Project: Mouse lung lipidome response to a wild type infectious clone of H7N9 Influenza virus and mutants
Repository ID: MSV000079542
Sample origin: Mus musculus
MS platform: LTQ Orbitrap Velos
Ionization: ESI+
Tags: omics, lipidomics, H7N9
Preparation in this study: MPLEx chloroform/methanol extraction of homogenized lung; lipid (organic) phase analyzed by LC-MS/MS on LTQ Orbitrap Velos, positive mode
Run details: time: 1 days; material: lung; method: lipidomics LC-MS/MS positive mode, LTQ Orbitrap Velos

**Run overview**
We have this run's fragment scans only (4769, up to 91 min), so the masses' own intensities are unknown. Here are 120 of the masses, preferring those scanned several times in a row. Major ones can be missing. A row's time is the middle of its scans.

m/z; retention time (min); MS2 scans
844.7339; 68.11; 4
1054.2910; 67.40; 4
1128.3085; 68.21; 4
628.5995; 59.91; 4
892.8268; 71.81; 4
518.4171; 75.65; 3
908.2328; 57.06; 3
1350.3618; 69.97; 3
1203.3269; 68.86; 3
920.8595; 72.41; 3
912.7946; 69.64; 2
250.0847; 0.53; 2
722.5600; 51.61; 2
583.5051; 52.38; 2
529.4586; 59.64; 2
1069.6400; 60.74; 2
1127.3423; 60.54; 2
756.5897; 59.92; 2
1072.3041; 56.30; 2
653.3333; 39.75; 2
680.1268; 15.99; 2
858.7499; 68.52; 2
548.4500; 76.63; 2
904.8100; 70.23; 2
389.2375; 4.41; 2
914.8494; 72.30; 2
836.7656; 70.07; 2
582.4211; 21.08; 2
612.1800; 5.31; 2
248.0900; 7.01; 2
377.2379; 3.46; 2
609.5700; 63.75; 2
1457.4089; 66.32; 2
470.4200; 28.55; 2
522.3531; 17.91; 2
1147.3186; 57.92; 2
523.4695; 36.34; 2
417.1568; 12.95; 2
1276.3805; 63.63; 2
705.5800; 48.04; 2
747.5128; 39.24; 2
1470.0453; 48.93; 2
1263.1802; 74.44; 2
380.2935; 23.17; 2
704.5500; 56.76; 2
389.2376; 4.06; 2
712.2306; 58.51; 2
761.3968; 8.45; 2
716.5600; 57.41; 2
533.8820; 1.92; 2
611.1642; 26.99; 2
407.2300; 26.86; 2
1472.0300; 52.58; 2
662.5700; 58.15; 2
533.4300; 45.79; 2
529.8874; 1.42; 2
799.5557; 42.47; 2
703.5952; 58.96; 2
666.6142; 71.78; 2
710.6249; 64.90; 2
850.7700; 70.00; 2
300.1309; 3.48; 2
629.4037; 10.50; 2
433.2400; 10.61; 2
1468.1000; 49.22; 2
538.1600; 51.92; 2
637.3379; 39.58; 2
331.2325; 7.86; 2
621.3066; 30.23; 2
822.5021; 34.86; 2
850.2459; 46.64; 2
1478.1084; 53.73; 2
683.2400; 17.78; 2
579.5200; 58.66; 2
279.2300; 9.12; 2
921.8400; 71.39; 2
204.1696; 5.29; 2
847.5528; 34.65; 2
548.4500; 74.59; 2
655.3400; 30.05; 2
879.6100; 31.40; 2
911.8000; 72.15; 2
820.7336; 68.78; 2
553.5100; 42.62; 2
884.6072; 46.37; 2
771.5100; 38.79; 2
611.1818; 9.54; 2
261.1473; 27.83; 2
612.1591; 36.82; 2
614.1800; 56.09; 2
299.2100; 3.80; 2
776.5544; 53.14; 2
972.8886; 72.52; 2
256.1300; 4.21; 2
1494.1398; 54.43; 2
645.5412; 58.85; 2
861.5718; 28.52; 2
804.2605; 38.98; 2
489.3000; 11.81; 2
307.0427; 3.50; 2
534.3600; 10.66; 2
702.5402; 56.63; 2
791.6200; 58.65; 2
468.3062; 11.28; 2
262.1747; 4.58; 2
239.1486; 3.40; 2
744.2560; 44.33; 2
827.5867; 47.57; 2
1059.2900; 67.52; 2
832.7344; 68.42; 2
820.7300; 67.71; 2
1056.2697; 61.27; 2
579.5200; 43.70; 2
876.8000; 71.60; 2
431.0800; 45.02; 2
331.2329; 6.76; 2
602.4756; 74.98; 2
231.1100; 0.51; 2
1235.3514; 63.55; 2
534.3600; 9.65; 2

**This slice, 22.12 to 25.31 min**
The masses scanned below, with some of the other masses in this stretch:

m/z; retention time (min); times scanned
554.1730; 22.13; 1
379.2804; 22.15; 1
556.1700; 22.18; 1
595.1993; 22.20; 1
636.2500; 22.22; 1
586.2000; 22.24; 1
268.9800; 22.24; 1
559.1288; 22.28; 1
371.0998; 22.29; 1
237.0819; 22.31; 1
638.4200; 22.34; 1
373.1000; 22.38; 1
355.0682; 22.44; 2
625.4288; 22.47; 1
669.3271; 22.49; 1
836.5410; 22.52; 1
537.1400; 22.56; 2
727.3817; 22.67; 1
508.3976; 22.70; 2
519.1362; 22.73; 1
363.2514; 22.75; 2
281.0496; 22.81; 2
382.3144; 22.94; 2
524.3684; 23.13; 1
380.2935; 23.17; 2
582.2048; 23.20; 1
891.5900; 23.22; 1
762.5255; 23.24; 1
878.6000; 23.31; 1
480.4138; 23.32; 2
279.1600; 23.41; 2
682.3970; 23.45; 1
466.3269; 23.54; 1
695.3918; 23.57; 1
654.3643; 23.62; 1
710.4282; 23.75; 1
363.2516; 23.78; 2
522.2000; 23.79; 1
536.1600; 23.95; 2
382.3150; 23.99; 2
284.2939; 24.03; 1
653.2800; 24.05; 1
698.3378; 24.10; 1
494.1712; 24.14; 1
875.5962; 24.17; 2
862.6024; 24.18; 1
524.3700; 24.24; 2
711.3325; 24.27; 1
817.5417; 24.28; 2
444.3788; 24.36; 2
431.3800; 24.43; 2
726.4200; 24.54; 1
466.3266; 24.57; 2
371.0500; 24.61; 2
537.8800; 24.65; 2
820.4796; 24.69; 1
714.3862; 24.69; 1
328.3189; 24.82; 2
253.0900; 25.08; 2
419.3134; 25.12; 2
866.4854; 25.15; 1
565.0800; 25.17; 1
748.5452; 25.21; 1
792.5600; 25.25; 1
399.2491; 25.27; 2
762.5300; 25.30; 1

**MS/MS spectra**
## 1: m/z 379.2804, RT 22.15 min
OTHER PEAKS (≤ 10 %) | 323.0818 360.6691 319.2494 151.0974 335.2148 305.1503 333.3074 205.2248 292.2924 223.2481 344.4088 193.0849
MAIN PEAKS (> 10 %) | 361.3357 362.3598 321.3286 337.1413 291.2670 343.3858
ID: The ion is C21H40NaO4+. This ion alone may not settle the call. Much of the strong signal is not assigned to this ion.

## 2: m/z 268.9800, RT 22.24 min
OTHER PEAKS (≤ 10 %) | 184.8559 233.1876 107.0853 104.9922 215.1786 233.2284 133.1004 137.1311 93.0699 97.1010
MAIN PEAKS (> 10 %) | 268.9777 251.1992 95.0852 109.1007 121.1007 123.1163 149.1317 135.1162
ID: No confident formula. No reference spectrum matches.

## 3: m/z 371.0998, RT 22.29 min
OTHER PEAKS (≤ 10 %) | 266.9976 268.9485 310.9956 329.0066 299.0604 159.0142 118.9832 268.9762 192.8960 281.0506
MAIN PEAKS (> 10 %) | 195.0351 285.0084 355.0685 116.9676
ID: Reads as siloxane background ion. Estimated probability 0.95.

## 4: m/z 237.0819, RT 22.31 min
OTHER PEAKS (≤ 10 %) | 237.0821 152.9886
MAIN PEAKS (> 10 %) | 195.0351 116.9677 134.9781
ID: Reads as inorganic or metal-containing ion. Estimated probability 0.93.

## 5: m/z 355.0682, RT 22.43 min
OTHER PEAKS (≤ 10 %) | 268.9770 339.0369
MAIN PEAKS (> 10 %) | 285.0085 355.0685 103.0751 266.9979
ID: Reads as siloxane background ion. Estimated probability 0.95.

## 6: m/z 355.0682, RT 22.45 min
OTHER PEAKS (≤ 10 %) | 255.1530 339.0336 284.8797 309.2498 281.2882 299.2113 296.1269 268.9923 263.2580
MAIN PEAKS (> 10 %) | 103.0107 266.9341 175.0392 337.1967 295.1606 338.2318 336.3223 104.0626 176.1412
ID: Reads as siloxane background ion. This scan alone may not settle the call. Estimated probability 0.93.

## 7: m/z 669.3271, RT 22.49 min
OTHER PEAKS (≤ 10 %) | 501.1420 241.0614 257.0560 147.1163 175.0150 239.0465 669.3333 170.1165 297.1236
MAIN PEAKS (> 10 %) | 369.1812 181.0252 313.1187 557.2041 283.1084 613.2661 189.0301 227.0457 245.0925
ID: Losses from the precursor: C4H8 to 613.2661. Fragments with one fitting formula: 147.1163 C11H15+. Ranked ion formulas (unconfirmed): C41H46N2NaO5+, score 0.17. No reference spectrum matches.

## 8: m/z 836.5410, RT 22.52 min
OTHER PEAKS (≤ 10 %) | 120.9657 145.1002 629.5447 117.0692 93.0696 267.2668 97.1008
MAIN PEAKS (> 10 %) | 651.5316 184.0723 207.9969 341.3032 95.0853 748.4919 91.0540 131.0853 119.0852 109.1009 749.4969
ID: Tentatively the lipid PS 40:6 (C46H78NO10P, [M+H]+). Estimated probability 0.68.
Annotated peaks: 91.0540: C7H7+; 93.0696: C7H9+; 95.0853: C7H11+; 97.1008: C7H13+; 109.1009: C8H13+; 117.0692: C9H9+; 119.0852: C9H11+; 131.0853: C10H11+; 145.1002: C11H13+; 184.0723: C5H15NO4P+; 267.2668: C18H35O+; 341.3032: C21H41O3+; 629.5447: C41H73O4+; 748.4919: C42H71NO8P+ (loss of C4H8O2)

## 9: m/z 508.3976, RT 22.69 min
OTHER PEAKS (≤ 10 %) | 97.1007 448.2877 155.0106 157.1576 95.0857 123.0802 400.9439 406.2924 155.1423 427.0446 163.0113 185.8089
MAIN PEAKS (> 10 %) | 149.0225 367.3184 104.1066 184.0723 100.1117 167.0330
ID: Fragments with one fitting formula: 104.1066 C5H14NO+, 100.1117 C6H14N+, 97.1007 C7H13+. Often a marker: 104.1066 (choline); isomers are possible. No confident formula. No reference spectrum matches.

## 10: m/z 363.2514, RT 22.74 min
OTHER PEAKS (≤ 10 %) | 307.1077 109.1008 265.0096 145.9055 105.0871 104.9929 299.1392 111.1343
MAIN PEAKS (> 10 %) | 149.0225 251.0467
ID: Fragments with one fitting formula: 109.1008 C8H13+. Ranked ion formulas (unconfirmed): C22H35O4+, score 0.29. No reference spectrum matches.

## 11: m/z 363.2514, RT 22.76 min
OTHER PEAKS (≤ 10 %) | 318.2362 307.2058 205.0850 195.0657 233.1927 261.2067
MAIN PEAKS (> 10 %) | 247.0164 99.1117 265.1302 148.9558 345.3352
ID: The ion is C22H35O4+. This scan alone may not settle the call. Much of the strong signal is not assigned to this ion.

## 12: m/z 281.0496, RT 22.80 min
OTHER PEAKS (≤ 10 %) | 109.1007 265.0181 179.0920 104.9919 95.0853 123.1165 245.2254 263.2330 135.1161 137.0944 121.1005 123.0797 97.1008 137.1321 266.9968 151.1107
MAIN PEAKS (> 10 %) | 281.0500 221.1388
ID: Fragments with one fitting formula: 95.0853 C7H11+. No confident formula. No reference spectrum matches.

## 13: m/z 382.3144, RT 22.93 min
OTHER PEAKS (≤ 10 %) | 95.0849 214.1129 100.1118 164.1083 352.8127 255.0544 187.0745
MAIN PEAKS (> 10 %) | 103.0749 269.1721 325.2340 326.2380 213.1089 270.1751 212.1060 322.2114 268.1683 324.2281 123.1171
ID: Fragments with one fitting formula: 123.1171 C9H15+, 103.0749 C5H11O2+, 100.1118 C6H14N+, 95.0849 C7H11+. No confident formula. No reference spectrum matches.

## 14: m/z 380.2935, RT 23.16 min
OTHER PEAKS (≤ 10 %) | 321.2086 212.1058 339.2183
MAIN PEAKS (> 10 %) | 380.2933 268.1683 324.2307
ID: Likely formula C26H37NO ([M+H]+, ion C26H38NO+). Estimated probability 0.91.
Annotated peaks: 212.1058: C14H14NO+; 268.1683: C18H22NO+; 324.2307: C22H30NO+ (loss of C4H8); 380.2933: C26H38NO+ (precursor)
Chance of each structure for C26H37NO [M+H]+: 2-phenyl-N-(2,4,6-tritert-butylphenyl)acetamide, CC(C)(C)c1cc(C(C)(C)C)c(NC(=O)Cc2ccccc2)c(C(C)(C)C)c1, p=0.22; Cc1ccc(C(=O)Nc2c(C(C)(C)C)cc(C(C)(C)C)cc2C(C)(C)C)cc1 (in silico), p=0.04; other, p=0.74

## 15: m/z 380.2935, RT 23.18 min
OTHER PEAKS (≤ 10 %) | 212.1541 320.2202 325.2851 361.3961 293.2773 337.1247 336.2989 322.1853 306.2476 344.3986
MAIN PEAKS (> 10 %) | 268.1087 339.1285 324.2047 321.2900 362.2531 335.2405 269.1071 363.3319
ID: The ion is C26H38NO+. This scan alone may not settle the call. Much of the strong signal is not assigned to this ion.

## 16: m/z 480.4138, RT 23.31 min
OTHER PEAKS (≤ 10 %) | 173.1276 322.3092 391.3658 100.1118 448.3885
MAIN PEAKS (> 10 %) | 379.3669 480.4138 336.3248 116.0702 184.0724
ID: Ranked ion formulas (unconfirmed): C28H54N3O3+, score 0.72. The first would be C28H53N3O3 as [M+H]+. If C28H54N3O3+: fragments: 448.3885 C27H50N3O2+, 391.3658 C25H47N2O+, 379.3669 C24H47N2O+, 336.3248 C22H42NO+, 322.3092 C21H40NO+, 173.1276 C8H17N2O2+, 116.0702 C5H10NO2+, 100.1118 C6H14N+. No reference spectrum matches.

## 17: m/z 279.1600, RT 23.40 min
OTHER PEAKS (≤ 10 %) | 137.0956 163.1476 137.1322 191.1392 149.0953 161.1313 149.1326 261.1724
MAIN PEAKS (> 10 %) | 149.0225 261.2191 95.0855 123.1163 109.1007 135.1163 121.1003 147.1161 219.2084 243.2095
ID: Fragments with one fitting formula: 163.1476 C12H19+, 161.1313 C12H17+, 149.1326 C11H17+, 147.1161 C11H15+, 137.1322 C10H17+, 137.0956 C9H13O+, 135.1163 C10H15+, 123.1163 C9H15+, 121.1003 C9H13+, 109.1007 C8H13+, 95.0855 C7H11+. No confident formula. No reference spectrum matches.

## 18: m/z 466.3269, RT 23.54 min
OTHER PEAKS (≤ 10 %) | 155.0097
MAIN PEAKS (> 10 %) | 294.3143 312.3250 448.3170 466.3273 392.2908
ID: Likely formula C23H48NO6P ([M+H]+, ion C23H49NO6P+). Estimated probability 0.98. Class: Glycerophospholipids.
Annotated peaks: 294.3143: C20H40N+; 312.3250: C20H42NO+; 392.2908: C20H43NO4P+ (loss of C3H6O2); 448.3170: C23H47NO5P+ (loss of H2O); 466.3273: C23H49NO6P+ (precursor)

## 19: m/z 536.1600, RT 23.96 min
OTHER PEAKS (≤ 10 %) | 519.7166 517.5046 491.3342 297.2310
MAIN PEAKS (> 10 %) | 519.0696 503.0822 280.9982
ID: Reads as siloxane background ion. This scan alone may not settle the call. Estimated probability 0.93.

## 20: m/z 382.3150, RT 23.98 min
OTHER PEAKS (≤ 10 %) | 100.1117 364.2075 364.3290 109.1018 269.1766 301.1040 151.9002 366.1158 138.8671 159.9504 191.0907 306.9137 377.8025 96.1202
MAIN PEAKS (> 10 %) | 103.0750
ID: Fragments with one fitting formula: 103.0750 C5H11O2+, 100.1117 C6H14N+. No confident formula. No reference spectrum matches.

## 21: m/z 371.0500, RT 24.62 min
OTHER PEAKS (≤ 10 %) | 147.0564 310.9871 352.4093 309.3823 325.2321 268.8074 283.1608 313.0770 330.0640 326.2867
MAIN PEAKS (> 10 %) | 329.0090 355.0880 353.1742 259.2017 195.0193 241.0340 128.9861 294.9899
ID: Reads as metal adduct ion. This scan alone may not settle the call. Estimated probability 0.59.

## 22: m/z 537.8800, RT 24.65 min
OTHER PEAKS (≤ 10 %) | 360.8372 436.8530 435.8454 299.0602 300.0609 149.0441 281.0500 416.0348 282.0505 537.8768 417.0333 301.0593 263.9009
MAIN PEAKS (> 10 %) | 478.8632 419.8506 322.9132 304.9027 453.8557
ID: Reads as inorganic or metal-containing ion. Estimated probability 0.80.

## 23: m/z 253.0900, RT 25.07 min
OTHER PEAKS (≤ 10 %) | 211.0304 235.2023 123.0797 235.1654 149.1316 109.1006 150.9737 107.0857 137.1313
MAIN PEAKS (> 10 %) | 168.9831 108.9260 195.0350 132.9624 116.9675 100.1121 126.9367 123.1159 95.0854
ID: Fragments with one fitting formula: 149.1316 C11H17+, 123.1159 C9H15+, 109.1006 C8H13+, 107.0857 C8H11+, 95.0854 C7H11+. No confident formula. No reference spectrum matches.

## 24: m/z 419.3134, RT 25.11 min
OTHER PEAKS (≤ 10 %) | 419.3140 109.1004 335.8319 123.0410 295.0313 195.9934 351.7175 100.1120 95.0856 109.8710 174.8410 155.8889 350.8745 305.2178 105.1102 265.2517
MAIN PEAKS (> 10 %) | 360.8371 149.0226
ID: Likely formula C26H42O4 ([M+H]+, ion C26H43O4+). Much of the strong signal is not assigned to this ion.

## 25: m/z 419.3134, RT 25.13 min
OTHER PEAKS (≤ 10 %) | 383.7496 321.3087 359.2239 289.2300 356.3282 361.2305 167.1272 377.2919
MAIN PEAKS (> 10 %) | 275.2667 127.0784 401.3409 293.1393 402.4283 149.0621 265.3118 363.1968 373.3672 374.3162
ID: Ion formula probably C26H43O4+. Much of the strong signal is not assigned to this ion.

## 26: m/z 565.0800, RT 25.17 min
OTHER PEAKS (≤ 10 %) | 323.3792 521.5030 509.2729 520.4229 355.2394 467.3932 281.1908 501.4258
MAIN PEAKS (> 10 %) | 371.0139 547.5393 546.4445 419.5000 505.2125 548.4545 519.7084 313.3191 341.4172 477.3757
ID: [M+H]+ of C16H26N2O16P2; a weak lead is dTDP-D-glucose, Cc1cn(C2CC(O)C(COP(=O)(O)OP(=O)(O)OC3OC(CO)C(O)C(O)C3O)O2)c(=O)[nH]c1=O or something close to it. Much of the strong signal is not assigned to this ion.

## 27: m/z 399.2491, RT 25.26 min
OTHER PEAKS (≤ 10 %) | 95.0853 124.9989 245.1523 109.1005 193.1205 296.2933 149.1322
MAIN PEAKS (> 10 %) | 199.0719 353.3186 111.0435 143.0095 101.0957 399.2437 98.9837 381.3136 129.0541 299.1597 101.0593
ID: [M+H]+ of C18H39O7P; probably Tri(butoxyethyl)phosphate, CCCCOCCOP(=O)(OCCOCCCC)OCCOCCCC or a near isomer. Estimated probability 0.87. Class: Organic phosphoric acids and derivatives.
Annotated peaks: 95.0853: C7H11+; 98.9837: H4O4P+; 101.0593: C5H9O2+; 101.0957: C6H13O+; 109.1005: C8H13+; 111.0435: C6H7O2+; 124.9989: C2H6O4P+; 129.0541: C6H9O3+; 143.0095: C2H8O5P+; 199.0719: C6H16O5P+; 299.1597: C12H28O6P+
Chance of each structure for C18H39O7P [M+H]+: Tri(butoxyethyl)phosphate, CCCCOCCOP(=O)(OCCOCCCC)OCCOCCCC, p=0.44; other, p=0.56

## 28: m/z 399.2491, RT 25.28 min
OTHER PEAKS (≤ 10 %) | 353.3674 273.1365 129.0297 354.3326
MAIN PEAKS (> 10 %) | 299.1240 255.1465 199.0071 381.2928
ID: Likely Tri(butoxyethyl)phosphate, CCCCOCCOP(=O)(OCCOCCCC)OCCOCCCC (C18H39O7P, [M+H]+). Estimated probability 0.85. Class: Organic phosphoric acids and derivatives. This scan alone may not settle the call.
Annotated peaks: 129.0297: C2H10O4P+; 299.1240: C11H24O7P+
Chance of each structure for C18H39O7P [M+H]+: Tri(butoxyethyl)phosphate, CCCCOCCOP(=O)(OCCOCCCC)OCCOCCCC, p=0.85; other, p=0.15

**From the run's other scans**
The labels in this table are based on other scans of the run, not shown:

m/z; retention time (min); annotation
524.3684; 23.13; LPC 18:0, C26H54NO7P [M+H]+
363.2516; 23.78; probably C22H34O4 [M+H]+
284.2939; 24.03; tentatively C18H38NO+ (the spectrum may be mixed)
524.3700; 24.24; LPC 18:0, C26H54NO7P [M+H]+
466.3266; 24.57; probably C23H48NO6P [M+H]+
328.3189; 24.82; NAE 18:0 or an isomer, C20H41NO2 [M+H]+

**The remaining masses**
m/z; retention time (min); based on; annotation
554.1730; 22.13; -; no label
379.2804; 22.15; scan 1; probably C21H40NaO4+ (the spectrum may be mixed)
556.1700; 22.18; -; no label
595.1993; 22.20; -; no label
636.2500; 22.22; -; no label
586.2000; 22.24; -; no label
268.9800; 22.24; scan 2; no label
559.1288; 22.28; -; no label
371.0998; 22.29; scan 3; probably a siloxane background ion
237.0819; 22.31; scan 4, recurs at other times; probably an inorganic or metal-containing ion (perhaps background, or a peak's tail)
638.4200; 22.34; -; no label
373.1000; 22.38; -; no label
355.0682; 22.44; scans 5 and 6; probably a siloxane background ion
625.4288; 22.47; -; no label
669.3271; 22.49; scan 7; no label
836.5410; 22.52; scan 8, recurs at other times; tentatively PS 40:6, C46H78NO10P [M+H]+ (perhaps background, or a peak's tail)
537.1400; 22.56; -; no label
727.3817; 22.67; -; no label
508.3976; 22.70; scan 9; no label
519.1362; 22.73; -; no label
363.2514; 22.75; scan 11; probably C22H35O4+ (the spectrum may be mixed)
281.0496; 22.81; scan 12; no label
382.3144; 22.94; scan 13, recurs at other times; no label (perhaps background, or a peak's tail)
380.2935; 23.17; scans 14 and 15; probably C26H37NO [M+H]+
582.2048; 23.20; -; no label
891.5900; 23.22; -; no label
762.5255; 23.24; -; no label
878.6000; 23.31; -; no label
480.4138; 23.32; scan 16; no label
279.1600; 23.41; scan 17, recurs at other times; no label (perhaps background, or a peak's tail)
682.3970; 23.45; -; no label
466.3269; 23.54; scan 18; probably C23H48NO6P [M+H]+
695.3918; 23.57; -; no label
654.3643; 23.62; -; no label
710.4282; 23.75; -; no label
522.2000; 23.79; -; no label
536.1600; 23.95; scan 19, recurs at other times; probably a siloxane background ion (perhaps background, or a peak's tail)
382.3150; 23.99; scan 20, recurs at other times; no label (perhaps background, or a peak's tail)
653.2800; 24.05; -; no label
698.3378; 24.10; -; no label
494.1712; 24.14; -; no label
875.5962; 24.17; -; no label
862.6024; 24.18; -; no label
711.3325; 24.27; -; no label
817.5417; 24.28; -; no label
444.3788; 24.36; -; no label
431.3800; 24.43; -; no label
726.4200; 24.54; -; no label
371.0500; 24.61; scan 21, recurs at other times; probably a metal adduct ion (perhaps background, or a peak's tail)
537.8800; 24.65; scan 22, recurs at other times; probably an inorganic or metal-containing ion (perhaps background, or a peak's tail)
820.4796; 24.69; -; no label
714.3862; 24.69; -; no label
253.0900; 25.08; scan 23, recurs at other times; no label (perhaps background, or a peak's tail)
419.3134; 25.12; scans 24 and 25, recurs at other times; probably C26H42O4 [M+H]+ (the spectrum may be mixed) (perhaps background, or a peak's tail)
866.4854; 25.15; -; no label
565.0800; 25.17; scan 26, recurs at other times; tentatively dTDP-D-glucose or an isomer, C16H26N2O16P2 [M+H]+ (the spectrum may be mixed) (perhaps background, or a peak's tail)
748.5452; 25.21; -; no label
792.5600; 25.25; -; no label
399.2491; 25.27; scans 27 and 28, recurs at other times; likely Tri(butoxyethyl)phosphate or an isomer, C18H39O7P [M+H]+, usually a lab contaminant (perhaps background, or a peak's tail)
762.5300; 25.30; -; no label